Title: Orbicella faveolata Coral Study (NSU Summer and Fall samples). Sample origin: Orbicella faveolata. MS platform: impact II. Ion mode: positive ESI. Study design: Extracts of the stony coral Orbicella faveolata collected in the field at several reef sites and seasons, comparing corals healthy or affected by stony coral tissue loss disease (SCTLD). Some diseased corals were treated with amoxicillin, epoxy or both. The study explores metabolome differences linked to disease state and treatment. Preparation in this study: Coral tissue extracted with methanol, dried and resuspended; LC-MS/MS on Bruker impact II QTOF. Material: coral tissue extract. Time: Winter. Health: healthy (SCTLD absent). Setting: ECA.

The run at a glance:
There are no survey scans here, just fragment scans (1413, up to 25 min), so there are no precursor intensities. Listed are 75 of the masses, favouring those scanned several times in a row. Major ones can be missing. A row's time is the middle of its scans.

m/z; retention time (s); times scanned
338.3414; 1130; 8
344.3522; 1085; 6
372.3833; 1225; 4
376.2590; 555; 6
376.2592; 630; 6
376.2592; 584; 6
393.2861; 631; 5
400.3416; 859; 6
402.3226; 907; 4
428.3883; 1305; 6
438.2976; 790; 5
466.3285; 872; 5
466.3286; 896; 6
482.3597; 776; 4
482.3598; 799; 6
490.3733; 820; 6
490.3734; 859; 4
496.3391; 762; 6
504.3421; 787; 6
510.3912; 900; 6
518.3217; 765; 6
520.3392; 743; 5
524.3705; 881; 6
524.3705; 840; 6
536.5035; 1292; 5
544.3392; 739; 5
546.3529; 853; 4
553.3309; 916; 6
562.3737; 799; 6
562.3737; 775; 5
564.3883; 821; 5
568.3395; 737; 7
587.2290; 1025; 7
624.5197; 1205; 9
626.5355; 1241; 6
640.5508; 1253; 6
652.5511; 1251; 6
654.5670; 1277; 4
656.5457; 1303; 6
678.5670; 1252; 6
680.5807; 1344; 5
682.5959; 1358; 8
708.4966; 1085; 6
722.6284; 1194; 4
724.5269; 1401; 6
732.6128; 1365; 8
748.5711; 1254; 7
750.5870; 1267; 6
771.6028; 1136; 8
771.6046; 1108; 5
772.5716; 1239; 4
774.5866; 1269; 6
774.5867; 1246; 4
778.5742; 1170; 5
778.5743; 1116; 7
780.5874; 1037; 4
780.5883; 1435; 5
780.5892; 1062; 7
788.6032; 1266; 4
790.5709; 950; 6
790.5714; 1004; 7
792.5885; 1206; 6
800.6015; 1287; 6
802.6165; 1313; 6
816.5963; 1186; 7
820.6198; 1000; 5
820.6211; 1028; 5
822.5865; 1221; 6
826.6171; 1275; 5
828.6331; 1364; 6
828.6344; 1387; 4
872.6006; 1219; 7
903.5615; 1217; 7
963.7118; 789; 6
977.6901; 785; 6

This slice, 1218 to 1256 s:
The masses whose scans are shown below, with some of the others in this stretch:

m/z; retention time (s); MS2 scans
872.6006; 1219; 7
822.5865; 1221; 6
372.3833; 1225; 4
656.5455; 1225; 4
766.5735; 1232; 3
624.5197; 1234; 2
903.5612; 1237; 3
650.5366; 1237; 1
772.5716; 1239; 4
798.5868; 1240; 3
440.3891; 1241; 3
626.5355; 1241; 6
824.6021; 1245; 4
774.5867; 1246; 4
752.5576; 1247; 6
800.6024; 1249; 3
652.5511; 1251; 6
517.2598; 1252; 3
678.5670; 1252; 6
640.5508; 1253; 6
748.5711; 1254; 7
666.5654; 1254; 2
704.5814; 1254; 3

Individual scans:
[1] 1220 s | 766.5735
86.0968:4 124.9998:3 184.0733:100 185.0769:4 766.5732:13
Lipid: PC O-36:5 (C44H80NO7P, [M+H]+).

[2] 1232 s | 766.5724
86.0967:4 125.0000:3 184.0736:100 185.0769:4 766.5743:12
Lipid: PC O-36:5 (C44H80NO7P, [M+H]+).
Peak assignments:
  86.0967: C5H12N+
  766.5743: C44H81NO7P+ precursor

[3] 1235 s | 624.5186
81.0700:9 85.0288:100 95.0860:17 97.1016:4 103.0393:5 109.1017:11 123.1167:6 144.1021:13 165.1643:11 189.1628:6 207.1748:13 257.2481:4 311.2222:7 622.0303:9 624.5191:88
The ion is best explained as C37H70NO6+.
Peak assignments:
  81.0700: C6H9+
  85.0288: C4H5O2+
  95.0860: C7H11+
  97.1016: C7H13+
  103.0393: C4H7O3+
  109.1017: C8H13+
  123.1167: C9H15+
  165.1643: C12H21+
  189.1628: C14H21+
  207.1748: C14H23O+
  257.2481: C16H33O2+
  311.2222: C18H31O4+
  624.5191: C37H70NO6+ precursor

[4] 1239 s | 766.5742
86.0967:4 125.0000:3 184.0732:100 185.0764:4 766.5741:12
[M+H]+ of PC O-36:5, C44H80NO7P (rule-based lipid annotation).

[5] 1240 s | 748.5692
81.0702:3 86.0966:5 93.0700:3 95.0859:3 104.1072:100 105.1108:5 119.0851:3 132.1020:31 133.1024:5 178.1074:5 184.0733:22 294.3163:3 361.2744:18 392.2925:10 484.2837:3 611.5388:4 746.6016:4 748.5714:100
Best ion formula, uncertain: C44H78NO8+.
Peak assignments:
  86.0966: C5H12N+
  104.1072: C5H14NO+
  132.1020: C6H14NO2+
  178.1074: C7H16NO4+
  361.2744: C23H37O3+
  392.2925: C24H40O4+•
  748.5714: C44H78NO8+ precursor

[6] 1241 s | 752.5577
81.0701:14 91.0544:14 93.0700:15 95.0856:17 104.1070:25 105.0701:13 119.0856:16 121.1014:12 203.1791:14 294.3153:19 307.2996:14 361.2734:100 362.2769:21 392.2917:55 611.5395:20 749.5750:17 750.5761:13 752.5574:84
Lipid PE O-38:5 (C43H78NO7P, [M+H]+); chains and positions are not fixed.
Peak assignments:
  81.0701: C6H9+
  91.0544: C7H7+
  93.0700: C7H9+
  95.0856: C7H11+
  104.1070: C5H14NO+
  105.0701: C8H9+
  119.0856: C9H11+
  121.1014: C9H13+
  203.1791: C15H23+
  294.3153: C20H40N+
  307.2996: C21H39O+
  361.2734: C23H37O3+
  392.2917: C20H43NO4P+
  611.5395: C41H71O3+ loss of C2H8NO4P
  752.5574: C43H79NO7P+ precursor

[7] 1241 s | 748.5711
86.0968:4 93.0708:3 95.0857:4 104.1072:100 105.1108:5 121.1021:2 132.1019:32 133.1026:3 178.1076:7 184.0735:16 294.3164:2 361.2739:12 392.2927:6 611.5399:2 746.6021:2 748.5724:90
Best ion formula, uncertain: C44H78NO8+.
Peak assignments:
  104.1072: C5H14NO+
  132.1019: C6H14NO2+
  178.1076: C7H16NO4+
  361.2739: C23H37O3+
  748.5724: C44H78NO8+ precursor

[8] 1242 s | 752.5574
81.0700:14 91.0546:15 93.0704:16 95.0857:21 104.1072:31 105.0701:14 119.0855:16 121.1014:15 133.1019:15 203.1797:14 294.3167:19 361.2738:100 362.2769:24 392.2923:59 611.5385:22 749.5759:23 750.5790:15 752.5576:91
Lipid PE O-38:5 (C43H78NO7P, [M+H]+); chains and positions are not fixed.
Peak assignments:
  81.0700: C6H9+
  91.0546: C7H7+
  93.0704: C7H9+
  95.0857: C7H11+
  104.1072: C5H14NO+
  105.0701: C8H9+
  119.0855: C9H11+
  121.1014: C9H13+
  133.1019: C10H13+
  203.1797: C15H23+
  361.2738: C23H37O3+
  392.2923: C20H43NO4P+
  611.5385: C41H71O3+ loss of C2H8NO4P
  752.5576: C43H79NO7P+ precursor

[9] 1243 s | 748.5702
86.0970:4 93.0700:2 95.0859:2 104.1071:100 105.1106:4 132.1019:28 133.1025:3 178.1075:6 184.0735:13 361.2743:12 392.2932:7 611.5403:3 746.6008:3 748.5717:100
Best ion formula, uncertain: C44H78NO8+.
Peak assignments:
  86.0970: C5H12N+
  104.1071: C5H14NO+
  132.1019: C6H14NO2+
  178.1075: C7H16NO4+
  361.2743: C23H37O3+
  748.5717: C44H78NO8+ precursor

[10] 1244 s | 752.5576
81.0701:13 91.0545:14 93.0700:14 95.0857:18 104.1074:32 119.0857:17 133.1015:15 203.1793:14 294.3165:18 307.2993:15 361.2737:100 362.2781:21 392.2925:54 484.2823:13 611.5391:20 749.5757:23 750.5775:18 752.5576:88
Lipid PE O-38:5 (C43H78NO7P, [M+H]+); chains and positions are not fixed.
Peak assignments:
  81.0701: C6H9+
  91.0545: C7H7+
  93.0700: C7H9+
  95.0857: C7H11+
  104.1074: C5H14NO+
  119.0857: C9H11+
  133.1015: C10H13+
  203.1793: C15H23+
  307.2993: C21H39O+
  361.2737: C23H37O3+
  392.2925: C20H43NO4P+
  484.2823: C25H43NO6P+
  611.5391: C41H71O3+ loss of C2H8NO4P
  752.5576: C43H79NO7P+ precursor

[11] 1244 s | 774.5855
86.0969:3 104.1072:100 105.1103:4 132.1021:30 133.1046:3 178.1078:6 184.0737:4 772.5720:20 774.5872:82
Best ion formula, uncertain: C46H80NO8+.
Peak assignments:
  104.1072: C5H14NO+
  132.1021: C6H14NO2+
  178.1078: C7H16NO4+
  774.5872: C46H80NO8+ precursor

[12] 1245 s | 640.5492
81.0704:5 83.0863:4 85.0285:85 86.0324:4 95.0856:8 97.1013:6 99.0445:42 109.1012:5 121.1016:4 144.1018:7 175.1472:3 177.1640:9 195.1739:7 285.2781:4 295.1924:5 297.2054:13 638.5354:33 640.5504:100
Formula only (level 4): ion C38H74NO6+; adduct uncertain.
Peak assignments:
  81.0704: C6H9+
  83.0863: C6H11+
  85.0285: C4H5O2+
  95.0856: C7H11+
  97.1013: C7H13+
  99.0445: C5H7O2+
  109.1012: C8H13+
  121.1016: C9H13+
  177.1640: C13H21+
  195.1739: C13H23O+
  285.2781: C18H37O2+
  297.2054: C17H29O4+
  640.5504: C38H74NO6+ precursor

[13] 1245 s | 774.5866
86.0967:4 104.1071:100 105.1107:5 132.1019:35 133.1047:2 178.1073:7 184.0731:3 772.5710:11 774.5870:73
Best ion formula, uncertain: C46H80NO8+.
Peak assignments:
  86.0967: C5H12N+
  104.1071: C5H14NO+
  132.1019: C6H14NO2+
  178.1073: C7H16NO4+
  774.5870: C46H80NO8+ precursor

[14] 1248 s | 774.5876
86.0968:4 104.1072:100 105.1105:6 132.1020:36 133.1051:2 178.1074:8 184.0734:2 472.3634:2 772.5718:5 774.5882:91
Best ion formula, uncertain: C46H80NO8+.
Peak assignments:
  86.0968: C5H12N+
  104.1072: C5H14NO+
  132.1020: C6H14NO2+
  178.1074: C7H16NO4+
  774.5882: C46H80NO8+ precursor

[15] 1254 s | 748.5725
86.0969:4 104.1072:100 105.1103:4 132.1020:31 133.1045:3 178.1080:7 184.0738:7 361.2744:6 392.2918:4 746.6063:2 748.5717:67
Best ion formula, uncertain: C44H78NO8+.
Peak assignments:
  104.1072: C5H14NO+
  132.1020: C6H14NO2+
  178.1080: C7H16NO4+
  361.2744: C23H37O3+
  748.5717: C44H78NO8+ precursor

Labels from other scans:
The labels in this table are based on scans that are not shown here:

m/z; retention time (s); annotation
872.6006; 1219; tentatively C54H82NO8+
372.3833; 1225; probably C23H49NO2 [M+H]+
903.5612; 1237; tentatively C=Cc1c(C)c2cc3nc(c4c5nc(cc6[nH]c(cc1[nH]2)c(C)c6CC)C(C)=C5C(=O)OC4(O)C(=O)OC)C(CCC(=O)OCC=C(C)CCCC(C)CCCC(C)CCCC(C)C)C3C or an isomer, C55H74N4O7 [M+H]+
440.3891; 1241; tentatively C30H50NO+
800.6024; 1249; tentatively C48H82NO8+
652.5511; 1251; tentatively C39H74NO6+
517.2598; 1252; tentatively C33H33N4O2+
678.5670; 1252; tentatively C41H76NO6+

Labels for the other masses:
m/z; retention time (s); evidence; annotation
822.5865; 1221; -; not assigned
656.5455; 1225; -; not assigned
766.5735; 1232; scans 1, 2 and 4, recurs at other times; PC O-36:5, C44H80NO7P [M+H]+ (perhaps background, or a peak's tail)
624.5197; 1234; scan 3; C37H70NO6+
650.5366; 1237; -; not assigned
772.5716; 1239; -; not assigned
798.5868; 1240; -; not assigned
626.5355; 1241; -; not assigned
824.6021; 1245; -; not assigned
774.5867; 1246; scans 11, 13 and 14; tentatively C46H80NO8+
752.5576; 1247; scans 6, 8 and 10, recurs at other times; PE O-38:5, C43H78NO7P [M+H]+ (perhaps background, or a peak's tail)
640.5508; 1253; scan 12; C38H74NO6+
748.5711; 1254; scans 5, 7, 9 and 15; tentatively C44H78NO8+
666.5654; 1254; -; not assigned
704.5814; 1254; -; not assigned